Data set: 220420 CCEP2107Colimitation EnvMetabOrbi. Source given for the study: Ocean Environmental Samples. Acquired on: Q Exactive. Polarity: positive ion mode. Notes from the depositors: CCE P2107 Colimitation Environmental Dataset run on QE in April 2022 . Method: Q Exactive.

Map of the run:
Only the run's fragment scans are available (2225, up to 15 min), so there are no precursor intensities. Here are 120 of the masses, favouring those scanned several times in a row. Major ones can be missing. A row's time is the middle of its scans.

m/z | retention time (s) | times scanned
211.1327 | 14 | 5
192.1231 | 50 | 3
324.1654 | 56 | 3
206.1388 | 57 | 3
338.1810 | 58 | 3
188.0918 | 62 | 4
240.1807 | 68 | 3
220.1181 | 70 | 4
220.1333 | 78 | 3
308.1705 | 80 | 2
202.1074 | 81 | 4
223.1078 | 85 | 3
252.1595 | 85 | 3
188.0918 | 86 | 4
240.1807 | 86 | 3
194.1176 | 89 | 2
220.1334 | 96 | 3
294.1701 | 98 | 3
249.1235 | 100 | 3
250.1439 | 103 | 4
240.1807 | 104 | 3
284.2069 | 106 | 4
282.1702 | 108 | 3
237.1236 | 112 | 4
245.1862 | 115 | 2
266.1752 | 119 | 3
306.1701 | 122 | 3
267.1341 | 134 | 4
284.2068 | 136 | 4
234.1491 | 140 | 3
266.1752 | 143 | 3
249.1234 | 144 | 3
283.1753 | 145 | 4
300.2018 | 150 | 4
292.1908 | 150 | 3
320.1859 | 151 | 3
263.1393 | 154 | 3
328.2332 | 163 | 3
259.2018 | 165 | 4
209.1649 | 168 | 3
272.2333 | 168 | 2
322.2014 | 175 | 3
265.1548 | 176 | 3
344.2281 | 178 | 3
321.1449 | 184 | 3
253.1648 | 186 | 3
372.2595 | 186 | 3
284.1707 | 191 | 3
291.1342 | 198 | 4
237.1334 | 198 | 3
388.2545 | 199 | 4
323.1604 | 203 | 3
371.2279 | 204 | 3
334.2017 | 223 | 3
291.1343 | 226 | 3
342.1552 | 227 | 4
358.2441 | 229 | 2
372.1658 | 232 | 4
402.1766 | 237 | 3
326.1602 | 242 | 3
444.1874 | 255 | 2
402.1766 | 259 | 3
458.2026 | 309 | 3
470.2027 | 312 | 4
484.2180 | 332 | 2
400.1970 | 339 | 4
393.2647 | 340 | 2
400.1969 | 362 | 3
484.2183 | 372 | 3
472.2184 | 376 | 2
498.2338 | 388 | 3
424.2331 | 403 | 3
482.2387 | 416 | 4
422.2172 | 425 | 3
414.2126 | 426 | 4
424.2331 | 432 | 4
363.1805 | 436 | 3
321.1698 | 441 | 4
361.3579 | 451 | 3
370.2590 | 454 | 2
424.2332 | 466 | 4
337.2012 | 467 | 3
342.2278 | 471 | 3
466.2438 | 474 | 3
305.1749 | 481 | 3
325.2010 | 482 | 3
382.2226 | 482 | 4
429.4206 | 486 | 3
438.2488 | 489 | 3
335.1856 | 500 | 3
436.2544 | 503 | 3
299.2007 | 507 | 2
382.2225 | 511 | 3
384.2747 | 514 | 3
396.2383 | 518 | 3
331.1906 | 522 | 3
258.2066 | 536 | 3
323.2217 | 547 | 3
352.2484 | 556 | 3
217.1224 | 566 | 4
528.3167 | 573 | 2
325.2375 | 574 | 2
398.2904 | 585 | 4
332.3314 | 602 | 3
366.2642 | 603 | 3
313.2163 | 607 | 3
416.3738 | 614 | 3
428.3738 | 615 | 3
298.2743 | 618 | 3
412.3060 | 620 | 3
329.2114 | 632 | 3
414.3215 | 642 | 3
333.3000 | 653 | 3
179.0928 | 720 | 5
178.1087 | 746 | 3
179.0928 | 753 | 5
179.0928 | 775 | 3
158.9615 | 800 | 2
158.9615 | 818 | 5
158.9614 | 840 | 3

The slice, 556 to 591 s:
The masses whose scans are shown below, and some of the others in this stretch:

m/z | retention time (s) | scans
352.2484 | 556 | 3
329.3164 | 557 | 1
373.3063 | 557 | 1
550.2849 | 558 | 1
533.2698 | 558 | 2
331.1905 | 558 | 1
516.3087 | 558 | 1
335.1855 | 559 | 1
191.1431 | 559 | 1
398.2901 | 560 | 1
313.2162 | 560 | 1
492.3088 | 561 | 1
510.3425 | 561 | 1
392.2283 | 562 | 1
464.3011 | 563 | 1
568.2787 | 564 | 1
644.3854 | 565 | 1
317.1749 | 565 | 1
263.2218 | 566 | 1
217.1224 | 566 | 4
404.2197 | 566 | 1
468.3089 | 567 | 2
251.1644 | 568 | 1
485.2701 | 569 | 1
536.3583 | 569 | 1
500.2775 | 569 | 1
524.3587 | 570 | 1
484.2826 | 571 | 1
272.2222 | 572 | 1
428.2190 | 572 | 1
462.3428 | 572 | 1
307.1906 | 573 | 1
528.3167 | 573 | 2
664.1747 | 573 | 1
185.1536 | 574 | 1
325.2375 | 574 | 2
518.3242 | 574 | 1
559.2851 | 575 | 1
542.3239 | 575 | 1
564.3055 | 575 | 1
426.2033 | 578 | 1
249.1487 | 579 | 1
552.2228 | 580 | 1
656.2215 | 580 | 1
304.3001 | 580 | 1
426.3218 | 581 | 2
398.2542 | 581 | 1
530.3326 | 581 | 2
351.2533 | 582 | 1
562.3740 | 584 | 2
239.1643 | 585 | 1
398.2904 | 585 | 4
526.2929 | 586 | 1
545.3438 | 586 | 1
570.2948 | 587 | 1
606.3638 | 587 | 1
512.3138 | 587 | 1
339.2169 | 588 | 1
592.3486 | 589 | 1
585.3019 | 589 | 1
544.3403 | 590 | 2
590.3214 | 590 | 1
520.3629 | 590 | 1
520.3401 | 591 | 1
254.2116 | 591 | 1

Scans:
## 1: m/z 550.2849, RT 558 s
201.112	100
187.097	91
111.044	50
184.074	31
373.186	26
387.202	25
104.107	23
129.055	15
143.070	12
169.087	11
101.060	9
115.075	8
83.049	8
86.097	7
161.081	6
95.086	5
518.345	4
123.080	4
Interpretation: Candidate ion formulas, none certain: C25H44NO12+ 0.28. Fragments with one fitting formula: 169.087 C9H13O3+, 161.081 C7H13O4+, 143.070 C7H11O3+, 129.055 C6H9O3+, 115.075 C6H11O2+, 111.044 C6H7O2+, 104.107 C5H14NO+, 101.060 C5H9O2+, 95.086 C7H11+, 86.097 C5H12N+, 83.049 C5H7O+. Possible markers: 104.107 (choline).

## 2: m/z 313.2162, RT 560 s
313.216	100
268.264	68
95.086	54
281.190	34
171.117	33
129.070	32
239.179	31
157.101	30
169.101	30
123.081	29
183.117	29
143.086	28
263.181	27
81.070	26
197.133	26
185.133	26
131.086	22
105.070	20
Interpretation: Ion formula C21H29O2+; adduct and structure open. (p = 1.00).
Peaks: m/z 81.070 C6H9+; m/z 95.086 C7H11+; m/z 105.070 C8H9+; m/z 123.081 C8H11O+; m/z 129.070 C10H9+; m/z 131.086 C10H11+; m/z 143.086 C11H11+; m/z 157.101 C12H13+; m/z 169.101 C13H13+; m/z 171.117 C13H15+; m/z 183.117 C14H15+; m/z 185.133 C14H17+; m/z 197.133 C15H17+; m/z 239.179 C18H23+ (loss of C3H6O2); m/z 263.181 C20H23+; m/z 281.190 C20H25O+ (loss of CH4O); m/z 313.216 precursor

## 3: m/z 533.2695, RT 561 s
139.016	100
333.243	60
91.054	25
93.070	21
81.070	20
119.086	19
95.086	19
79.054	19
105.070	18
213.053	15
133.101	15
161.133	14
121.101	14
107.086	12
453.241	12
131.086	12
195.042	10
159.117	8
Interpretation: Fragments with one fitting formula: 161.133 C12H17+, 159.117 C12H15+, 133.101 C10H13+, 131.086 C10H11+, 121.101 C9H13+, 119.086 C9H11+, 107.086 C8H11+, 105.070 C8H9+, 95.086 C7H11+, 93.070 C7H9+, 91.054 C7H7+, 81.070 C6H9+, 79.054 C6H7+. Possible markers: 91.054 (benzyl or tropylium).

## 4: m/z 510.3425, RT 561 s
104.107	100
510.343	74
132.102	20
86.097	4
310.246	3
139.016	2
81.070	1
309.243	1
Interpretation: [M+H]+ of C28H47NO7; probably LDGCC 18:4, CCC=CCC=CCC=CCC=CCCCCC(=O)OCC(O)COC(OCC[N+](C)(C)C)C(=O)[O-] or a near isomer. (p = 0.78).
Peaks: m/z 104.107 C5H14NO+; m/z 132.102 C6H14NO2+; m/z 510.343 precursor

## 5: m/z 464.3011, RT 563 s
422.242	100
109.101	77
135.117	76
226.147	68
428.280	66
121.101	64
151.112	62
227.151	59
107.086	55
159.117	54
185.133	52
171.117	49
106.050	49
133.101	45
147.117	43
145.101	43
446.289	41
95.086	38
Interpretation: Ion formula C26H42NO6+; adduct and structure open. (p = 1.00).
Peaks: m/z 95.086 C7H11+; m/z 106.050 C3H8NO3+; m/z 107.086 C8H11+; m/z 109.101 C8H13+; m/z 121.101 C9H13+; m/z 133.101 C10H13+; m/z 135.117 C10H15+; m/z 145.101 C11H13+; m/z 147.117 C11H15+; m/z 151.112 C10H15O+; m/z 159.117 C12H15+; m/z 171.117 C13H15+; m/z 185.133 C14H17+; m/z 428.280 C26H38NO4+ (loss of 2 H2O)

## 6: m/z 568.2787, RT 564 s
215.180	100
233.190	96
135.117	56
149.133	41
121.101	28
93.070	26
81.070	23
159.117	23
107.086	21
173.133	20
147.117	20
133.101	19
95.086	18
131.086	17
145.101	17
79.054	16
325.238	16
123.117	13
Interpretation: A weak lead: SQMG 16:3, C25H42O11S, [M+NH4]+. (p = 0.73).
Peaks: m/z 79.054 C6H7+; m/z 81.070 C6H9+; m/z 93.070 C7H9+; m/z 95.086 C7H11+; m/z 107.086 C8H11+; m/z 121.101 C9H13+; m/z 123.117 C9H15+; m/z 131.086 C10H11+; m/z 133.101 C10H13+; m/z 135.117 C10H15+; m/z 145.101 C11H13+; m/z 147.117 C11H15+; m/z 149.133 C11H17+; m/z 159.117 C12H15+; m/z 173.133 C13H17+; m/z 215.180 C16H23+; m/z 233.190 C16H25O+; m/z 325.238 C19H33O4+

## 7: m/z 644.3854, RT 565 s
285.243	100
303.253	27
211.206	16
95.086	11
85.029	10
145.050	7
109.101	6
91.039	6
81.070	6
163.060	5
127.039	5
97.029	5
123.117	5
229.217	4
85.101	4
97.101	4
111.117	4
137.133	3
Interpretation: Best ion formula, uncertain: C29H58NO14+.
Peaks: m/z 81.070 C6H9+; m/z 85.029 C4H5O2+; m/z 85.101 C6H13+; m/z 91.039 C3H7O3+; m/z 95.086 C7H11+; m/z 97.029 C5H5O2+; m/z 97.101 C7H13+; m/z 109.101 C8H13+; m/z 123.117 C9H15+; m/z 127.039 C6H7O3+; m/z 145.050 C6H9O4+; m/z 163.060 C6H11O5+; m/z 211.206 C14H27O+; m/z 229.217 C14H29O2+; m/z 285.243 C17H33O3+; m/z 303.253 C17H35O4+

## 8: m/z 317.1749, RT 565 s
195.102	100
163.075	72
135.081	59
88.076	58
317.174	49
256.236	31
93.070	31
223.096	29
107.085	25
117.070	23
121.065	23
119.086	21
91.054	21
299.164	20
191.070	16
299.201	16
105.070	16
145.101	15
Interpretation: C19H25O4+; most likely C19H24O4 as [M+H]+. No structure assigned. (p = 0.71).
Peaks: m/z 91.054 C7H7+; m/z 93.070 C7H9+; m/z 105.070 C8H9+; m/z 107.085 C8H11+; m/z 117.070 C9H9+; m/z 119.086 C9H11+; m/z 121.065 C8H9O+; m/z 135.081 C9H11O+; m/z 145.101 C11H13+; m/z 163.075 C10H11O2+; m/z 191.070 C11H11O3+; m/z 195.102 C11H15O3+; m/z 223.096 C12H15O4+ (loss of C7H10); m/z 299.164 C19H23O3+ (loss of H2O); m/z 317.174 precursor

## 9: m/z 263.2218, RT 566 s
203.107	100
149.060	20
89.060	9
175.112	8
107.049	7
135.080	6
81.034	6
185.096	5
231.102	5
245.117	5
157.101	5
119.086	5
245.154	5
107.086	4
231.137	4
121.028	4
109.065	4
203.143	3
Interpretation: Ion formula C14H31O4+; adduct and structure open. This scan alone may not settle the call. Some main peaks are unassigned, so the spectrum may be mixed.

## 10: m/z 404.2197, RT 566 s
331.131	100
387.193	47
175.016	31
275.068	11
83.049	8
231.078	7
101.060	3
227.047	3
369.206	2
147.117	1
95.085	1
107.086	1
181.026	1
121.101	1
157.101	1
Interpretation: Likely metal adduct ion. (p = 0.57)

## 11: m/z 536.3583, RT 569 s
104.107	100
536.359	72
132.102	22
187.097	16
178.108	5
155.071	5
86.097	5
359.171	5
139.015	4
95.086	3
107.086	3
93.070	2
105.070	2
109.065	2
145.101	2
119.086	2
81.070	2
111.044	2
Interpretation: [M+H]+ of C30H49NO7; probably LDGCC 20:5, CCC=CCC=CCC=CCC=CCC=CCCCC(=O)OCC(O)COC(OCC[N+](C)(C)C)C(=O)[O-] or a near isomer. (p = 0.76).
Ranked candidates for C30H49NO7 [M+H]+: LDGCC 20:5, CCC=CCC=CCC=CCC=CCC=CCCCC(=O)OCC(O)COC(OCC[N+](C)(C)C)C(=O)[O-] (0.23); other (0.77)
Peaks: m/z 86.097 C5H12N+; m/z 104.107 C5H14NO+; m/z 132.102 C6H14NO2+; m/z 155.071 C8H11O3+; m/z 178.108 C7H16NO4+; m/z 187.097 C9H15O4+; m/z 536.359 precursor

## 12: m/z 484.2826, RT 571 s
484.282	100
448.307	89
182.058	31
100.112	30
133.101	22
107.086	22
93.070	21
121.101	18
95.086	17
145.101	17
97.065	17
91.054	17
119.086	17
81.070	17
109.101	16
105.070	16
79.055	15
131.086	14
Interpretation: Neutral losses: HCl to 448.307. Fragments with one fitting formula: 145.101 C11H13+, 133.101 C10H13+, 131.086 C10H11+, 121.101 C9H13+, 119.086 C9H11+, 109.101 C8H13+, 107.086 C8H11+, 105.070 C8H9+, 100.112 C6H14N+, 97.065 C6H9O+, 95.086 C7H11+, 93.070 C7H9+, 91.054 C7H7+, 81.070 C6H9+, 79.055 C6H7+. Possible markers: 91.054 (benzyl or tropylium).

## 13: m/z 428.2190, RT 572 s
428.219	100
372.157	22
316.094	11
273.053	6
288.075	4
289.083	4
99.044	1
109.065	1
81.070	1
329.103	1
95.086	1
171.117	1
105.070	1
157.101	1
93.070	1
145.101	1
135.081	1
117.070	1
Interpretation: Candidate ion formulas, none certain: C21H35NO6P+ 0.09. Neutral losses: C4H8 to 372.157. Fragments with one fitting formula: 171.117 C13H15+, 157.101 C12H13+, 145.101 C11H13+, 109.065 C7H9O+, 105.070 C8H9+, 99.044 C5H7O2+, 95.086 C7H11+, 93.070 C7H9+, 81.070 C6H9+.

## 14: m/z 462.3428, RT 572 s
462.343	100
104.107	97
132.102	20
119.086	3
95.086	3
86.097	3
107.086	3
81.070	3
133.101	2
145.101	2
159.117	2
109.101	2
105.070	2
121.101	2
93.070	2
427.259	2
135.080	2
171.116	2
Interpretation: Tentatively LDGCC 14:0, CCCCCCCCCCCCCC(=O)OCC(O)COC(OCC[N+](C)(C)C)C(=O)[O-] or a related isomer (C24H47NO7, [M+H]+). (p = 0.65).
Ranked candidates for C24H47NO7 [M+H]+: LDGCC 14:0, CCCCCCCCCCCCCC(=O)OCC(O)COC(OCC[N+](C)(C)C)C(=O)[O-] (0.44); other (0.56)
Peaks: m/z 104.107 C5H14NO+; m/z 132.102 C6H14NO2+; m/z 462.343 precursor

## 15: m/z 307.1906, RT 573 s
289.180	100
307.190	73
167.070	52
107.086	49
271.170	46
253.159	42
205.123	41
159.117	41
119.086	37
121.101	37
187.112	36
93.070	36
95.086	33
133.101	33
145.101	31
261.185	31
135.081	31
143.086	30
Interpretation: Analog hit: 12,15-dihydroxy-7-methyl-8-oxabicyclo[11.3.0]hexadeca-2,10-dien-9-one | CC1CCCC=CC2CC(O)CC2C(O)C=CC(=O)O1 | [M+H-H2O]+ | delta +44.0262 | +C2H4O. 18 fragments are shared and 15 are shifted. That gives C18H27O4+. The formula is firmer than the structure.
Peaks: m/z 93.070 C7H9+; m/z 95.086 C7H11+; m/z 107.086 C8H11+; m/z 119.086 C9H11+; m/z 121.101 C9H13+; m/z 133.101 C10H13+; m/z 135.081 C9H11O+; m/z 143.086 C11H11+; m/z 145.101 C11H13+; m/z 159.117 C12H15+; m/z 187.112 C13H15O+; m/z 253.159 C18H21O+ (loss of 3 H2O); m/z 261.185 C17H25O2+ (loss of CH2O2); m/z 271.170 C18H23O2+ (loss of 2 H2O); m/z 289.180 C18H25O3+ (loss of H2O); m/z 307.190 precursor

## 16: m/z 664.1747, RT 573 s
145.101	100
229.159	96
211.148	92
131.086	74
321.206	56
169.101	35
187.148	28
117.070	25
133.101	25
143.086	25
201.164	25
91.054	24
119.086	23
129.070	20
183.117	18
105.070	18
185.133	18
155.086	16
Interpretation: Fragments with one fitting formula: 169.101 C13H13+, 155.086 C12H11+, 145.101 C11H13+, 143.086 C11H11+, 133.101 C10H13+, 131.086 C10H11+, 129.070 C10H9+, 119.086 C9H11+, 117.070 C9H9+, 105.070 C8H9+, 91.054 C7H7+. Possible markers: 91.054 (benzyl or tropylium).

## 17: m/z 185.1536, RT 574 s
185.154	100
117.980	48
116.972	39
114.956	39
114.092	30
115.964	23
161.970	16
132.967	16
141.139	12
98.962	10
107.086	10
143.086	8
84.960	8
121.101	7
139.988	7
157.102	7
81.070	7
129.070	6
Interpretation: Best ion formula, uncertain: C11H21O2+. May be an in-source fragment. Some main peaks are unassigned, so the spectrum may be mixed.

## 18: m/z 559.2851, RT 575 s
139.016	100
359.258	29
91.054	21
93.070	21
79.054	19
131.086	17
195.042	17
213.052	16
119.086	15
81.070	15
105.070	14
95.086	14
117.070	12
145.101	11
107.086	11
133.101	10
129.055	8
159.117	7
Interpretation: Best ion formula, uncertain: C28H48O7PS+. (p = 0.85).
Peaks: m/z 79.054 C6H7+; m/z 81.070 C6H9+; m/z 91.054 C7H7+; m/z 93.070 C7H9+; m/z 95.086 C7H11+; m/z 105.070 C8H9+; m/z 107.086 C8H11+; m/z 117.070 C9H9+; m/z 119.086 C9H11+; m/z 129.055 C6H9O3+; m/z 131.086 C10H11+; m/z 133.101 C10H13+; m/z 139.016 C3H8O4P+; m/z 145.101 C11H13+; m/z 159.117 C12H15+; m/z 195.042 C6H12O5P+; m/z 213.052 C6H14O6P+; m/z 359.258 C23H35O3+

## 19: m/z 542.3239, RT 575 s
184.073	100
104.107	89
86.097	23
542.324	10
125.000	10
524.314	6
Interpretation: Level 3: LPC 20:5 | C28H48NO7P | [M+H]+.
Peaks: m/z 86.097 C5H12N+; m/z 104.107 C5H14NO+; m/z 125.000 C2H6O4P+; m/z 184.073 C5H15NO4P+; m/z 524.314 C28H47NO6P+ (loss of H2O); m/z 542.324 precursor

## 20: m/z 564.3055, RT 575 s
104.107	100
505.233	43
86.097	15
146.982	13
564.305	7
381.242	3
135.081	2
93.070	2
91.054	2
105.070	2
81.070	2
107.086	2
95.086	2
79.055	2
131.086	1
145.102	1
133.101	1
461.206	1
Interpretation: Comes out with scan 19, and together they fit one molecule, C28H48NO7P, as [M+H]+ there and [M+Na]+ here. A weak lead: LPC 20:5, C28H48NO7P, [M+Na]+. (p = 0.50).
Peaks: m/z 86.097 C5H12N+; m/z 104.107 C5H14NO+; m/z 146.982 C2H5NaO4P+; m/z 505.233 C25H39NaO7P+ (loss of C3H9N); m/z 564.305 precursor

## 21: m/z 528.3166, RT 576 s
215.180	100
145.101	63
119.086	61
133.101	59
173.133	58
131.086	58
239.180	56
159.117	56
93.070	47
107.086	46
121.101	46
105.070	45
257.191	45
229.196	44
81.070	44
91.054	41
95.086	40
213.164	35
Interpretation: Best ion formula, uncertain: C27H46NO9+. (p = 0.60).
Peaks: m/z 81.070 C6H9+; m/z 91.054 C7H7+; m/z 93.070 C7H9+; m/z 95.086 C7H11+; m/z 105.070 C8H9+; m/z 107.086 C8H11+; m/z 119.086 C9H11+; m/z 121.101 C9H13+; m/z 131.086 C10H11+; m/z 133.101 C10H13+; m/z 145.101 C11H13+; m/z 159.117 C12H15+; m/z 173.133 C13H17+; m/z 213.164 C16H21+; m/z 215.180 C16H23+; m/z 229.196 C17H25+; m/z 239.180 C18H23+; m/z 257.191 C18H25O+

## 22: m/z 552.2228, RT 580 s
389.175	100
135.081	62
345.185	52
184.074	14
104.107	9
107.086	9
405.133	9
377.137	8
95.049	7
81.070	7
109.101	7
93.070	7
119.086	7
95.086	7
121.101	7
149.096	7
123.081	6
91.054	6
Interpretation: Candidate ion formulas, none certain: C30H34NO9+ 0.80. Assuming C30H34NO9+: peaks explained: 405.133 C24H21O6+, 389.175 C25H25O4+, 345.185 C24H25O2+, 149.096 C10H13O+, 135.081 C9H11O+, 123.081 C8H11O+, 121.101 C9H13+, 119.086 C9H11+, 109.101 C8H13+, 107.086 C8H11+, 104.107 C5H14NO+, 95.086 C7H11+, 95.049 C6H7O+, 93.070 C7H9+, 91.054 C7H7+, 81.070 C6H9+.

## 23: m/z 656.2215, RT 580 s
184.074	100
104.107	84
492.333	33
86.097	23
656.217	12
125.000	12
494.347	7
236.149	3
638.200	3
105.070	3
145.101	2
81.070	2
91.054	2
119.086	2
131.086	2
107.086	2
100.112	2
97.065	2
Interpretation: Fragments with one fitting formula: 104.107 C5H14NO+, 86.097 C5H12N+. Possible markers: 104.107 (choline).

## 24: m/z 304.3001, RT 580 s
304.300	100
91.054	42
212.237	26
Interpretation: Benzododecinium, CCCCCCCCCCCC[N+](C)(C)Cc1ccccc1 or a close isomer (C21H38N, [M]+). (p = 0.97).
Peaks: m/z 91.054 C7H7+; m/z 212.237 C14H30N+ (loss of C7H8); m/z 304.300 precursor

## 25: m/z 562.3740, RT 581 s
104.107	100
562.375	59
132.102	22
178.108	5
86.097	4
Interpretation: Tentatively LDGCC 22:6, CCC=CCC=CCC=CCC=CCC=CCC=CCCC(=O)OCC(O)COC(OCC[N+](C)(C)C)C(=O)[O-] or a related isomer (C32H51NO7, [M+H]+). (p = 0.67).
Peaks: m/z 86.097 C5H12N+; m/z 104.107 C5H14NO+; m/z 132.102 C6H14NO2+; m/z 178.108 C7H16NO4+; m/z 562.375 precursor

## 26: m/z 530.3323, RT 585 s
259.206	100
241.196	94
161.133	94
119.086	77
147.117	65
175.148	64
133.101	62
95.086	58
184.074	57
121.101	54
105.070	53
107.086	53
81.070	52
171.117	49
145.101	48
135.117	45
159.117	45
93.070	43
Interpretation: Candidate ion formulas, none certain: C27H48NO9+ 0.79. Assuming C27H48NO9+: peaks explained: 259.206 C18H27O+, 241.196 C18H25+, 175.148 C13H19+, 171.117 C13H15+, 161.133 C12H17+, 159.117 C12H15+, 147.117 C11H15+, 145.101 C11H13+, 135.117 C10H15+, 133.101 C10H13+, 121.101 C9H13+, 119.086 C9H11+, 107.086 C8H11+, 105.070 C8H9+, 95.086 C7H11+, 93.070 C7H9+, 81.070 C6H9+.

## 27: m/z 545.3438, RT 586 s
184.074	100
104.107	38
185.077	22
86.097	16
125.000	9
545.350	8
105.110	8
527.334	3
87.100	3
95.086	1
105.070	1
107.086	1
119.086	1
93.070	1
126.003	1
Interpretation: A weak lead: LPC 20:4, C28H50NO7P, [M+H]+. The selected precursor is its M+1 isotope peak. (p = 0.67)

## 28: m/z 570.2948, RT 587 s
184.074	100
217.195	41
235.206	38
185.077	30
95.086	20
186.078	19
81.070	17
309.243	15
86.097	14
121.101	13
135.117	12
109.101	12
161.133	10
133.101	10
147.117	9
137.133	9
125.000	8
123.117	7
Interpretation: Candidate ion formulas, none certain: C28H45ClN3O7+ 0.22. Fragments with one fitting formula: 161.133 C12H17+, 147.117 C11H15+, 137.133 C10H17+, 135.117 C10H15+, 133.101 C10H13+, 123.117 C9H15+, 121.101 C9H13+, 109.101 C8H13+, 95.086 C7H11+, 86.097 C5H12N+, 81.070 C6H9+.

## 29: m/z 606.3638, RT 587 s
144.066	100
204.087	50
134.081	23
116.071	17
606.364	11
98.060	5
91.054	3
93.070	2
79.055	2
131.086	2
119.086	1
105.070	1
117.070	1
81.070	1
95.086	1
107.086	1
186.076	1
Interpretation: Candidate ion formulas, none certain: C33H52NO9+ 0.87. Fragments with one fitting formula: 144.066 C6H10NO3+, 134.081 C5H12NO3+, 116.071 C5H10NO2+.

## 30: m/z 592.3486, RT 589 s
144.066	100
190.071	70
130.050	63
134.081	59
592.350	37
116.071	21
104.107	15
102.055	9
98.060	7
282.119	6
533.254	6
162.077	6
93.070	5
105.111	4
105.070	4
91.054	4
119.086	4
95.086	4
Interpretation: Best ion formula, uncertain: C32H50NO9+. This scan alone may not settle the call. (p = 0.80).
Peaks: m/z 91.054 C7H7+; m/z 93.070 C7H9+; m/z 98.060 C5H8NO+; m/z 102.055 C4H8NO2+; m/z 104.107 C5H14NO+; m/z 105.070 C8H9+; m/z 116.071 C5H10NO2+; m/z 130.050 C5H8NO3+; m/z 134.081 C5H12NO3+; m/z 144.066 C6H10NO3+; m/z 162.077 C6H12NO4+; m/z 190.071 C7H12NO5+; m/z 282.119 C10H20NO8+; m/z 592.350 precursor

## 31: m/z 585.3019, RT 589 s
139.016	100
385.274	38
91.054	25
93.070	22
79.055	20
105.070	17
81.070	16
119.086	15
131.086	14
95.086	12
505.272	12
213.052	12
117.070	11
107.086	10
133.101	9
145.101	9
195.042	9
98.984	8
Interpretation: Fragments with one fitting formula: 145.101 C11H13+, 133.101 C10H13+, 131.086 C10H11+, 119.086 C9H11+, 117.070 C9H9+, 107.086 C8H11+, 105.070 C8H9+, 95.086 C7H11+, 93.070 C7H9+, 91.054 C7H7+, 81.070 C6H9+, 79.055 C6H7+. Possible markers: 91.054 (benzyl or tropylium).

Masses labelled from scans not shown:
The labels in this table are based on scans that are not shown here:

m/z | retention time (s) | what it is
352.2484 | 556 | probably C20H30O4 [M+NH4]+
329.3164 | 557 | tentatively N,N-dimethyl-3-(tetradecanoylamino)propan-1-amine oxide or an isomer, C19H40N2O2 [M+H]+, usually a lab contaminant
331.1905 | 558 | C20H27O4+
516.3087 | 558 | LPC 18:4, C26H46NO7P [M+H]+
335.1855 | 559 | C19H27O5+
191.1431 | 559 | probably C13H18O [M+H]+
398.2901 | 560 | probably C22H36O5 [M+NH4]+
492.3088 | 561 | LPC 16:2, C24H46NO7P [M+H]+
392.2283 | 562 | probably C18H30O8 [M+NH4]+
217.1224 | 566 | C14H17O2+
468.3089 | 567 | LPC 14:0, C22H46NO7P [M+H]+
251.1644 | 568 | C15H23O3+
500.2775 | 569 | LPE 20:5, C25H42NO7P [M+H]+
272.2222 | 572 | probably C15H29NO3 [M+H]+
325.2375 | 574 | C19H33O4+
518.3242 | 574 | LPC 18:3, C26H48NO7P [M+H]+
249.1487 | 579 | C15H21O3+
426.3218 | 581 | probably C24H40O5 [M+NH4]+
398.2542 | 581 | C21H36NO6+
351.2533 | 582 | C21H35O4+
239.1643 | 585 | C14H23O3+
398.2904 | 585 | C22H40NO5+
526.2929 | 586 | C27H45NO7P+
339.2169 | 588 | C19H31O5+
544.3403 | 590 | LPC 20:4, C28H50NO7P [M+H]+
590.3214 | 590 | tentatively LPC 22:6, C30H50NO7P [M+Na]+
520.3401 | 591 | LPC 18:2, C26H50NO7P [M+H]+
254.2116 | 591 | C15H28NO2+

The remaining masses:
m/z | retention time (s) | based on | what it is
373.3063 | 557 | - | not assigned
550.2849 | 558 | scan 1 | not assigned
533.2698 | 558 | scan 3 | not assigned
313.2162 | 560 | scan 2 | C21H29O2+
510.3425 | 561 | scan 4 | likely LDGCC 18:4 or an isomer, C28H47NO7 [M+H]+
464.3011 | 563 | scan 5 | C26H42NO6+
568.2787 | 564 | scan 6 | tentatively SQMG 16:3, C25H42O11S [M+NH4]+
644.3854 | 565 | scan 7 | tentatively C29H58NO14+
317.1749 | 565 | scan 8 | probably C19H24O4 [M+H]+
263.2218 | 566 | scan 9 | probably C14H31O4+ (the spectrum may be mixed)
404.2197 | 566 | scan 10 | probably a metal adduct ion
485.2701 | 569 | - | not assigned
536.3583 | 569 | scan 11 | likely LDGCC 20:5 or an isomer, C30H49NO7 [M+H]+
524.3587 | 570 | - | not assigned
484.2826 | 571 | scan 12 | not assigned
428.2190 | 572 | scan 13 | not assigned
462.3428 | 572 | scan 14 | tentatively LDGCC 14:0 or an isomer, C24H47NO7 [M+H]+
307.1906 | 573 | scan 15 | C18H27O4+
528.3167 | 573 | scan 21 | tentatively C27H46NO9+
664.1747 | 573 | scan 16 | not assigned
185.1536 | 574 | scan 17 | tentatively C11H21O2+ (the spectrum may be mixed)
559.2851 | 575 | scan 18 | tentatively C28H48O7PS+
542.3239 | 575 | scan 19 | LPC 20:5, C28H48NO7P [M+H]+
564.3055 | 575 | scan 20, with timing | probably [M+Na]+ of the molecule that gives 542.3239 (LPC 20:5)
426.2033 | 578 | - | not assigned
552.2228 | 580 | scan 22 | not assigned
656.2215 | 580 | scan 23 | not assigned
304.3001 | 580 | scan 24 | Benzododecinium or an isomer, C21H38N [M]+, usually a lab contaminant
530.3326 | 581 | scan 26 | not assigned
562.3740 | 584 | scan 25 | tentatively LDGCC 22:6 or an isomer, C32H51NO7 [M+H]+
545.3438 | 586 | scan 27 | perhaps an isotope peak of C28H51NO7P+
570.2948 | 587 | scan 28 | not assigned
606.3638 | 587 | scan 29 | not assigned
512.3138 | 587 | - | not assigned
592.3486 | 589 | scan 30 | tentatively C32H50NO9+
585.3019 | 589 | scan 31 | not assigned
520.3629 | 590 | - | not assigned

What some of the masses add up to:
- At 575 s, 2 masses probably come from one molecule, LPC 20:5 (C28H48NO7P): 542.3239 [M+H]+ and 564.3055 [M+Na]+.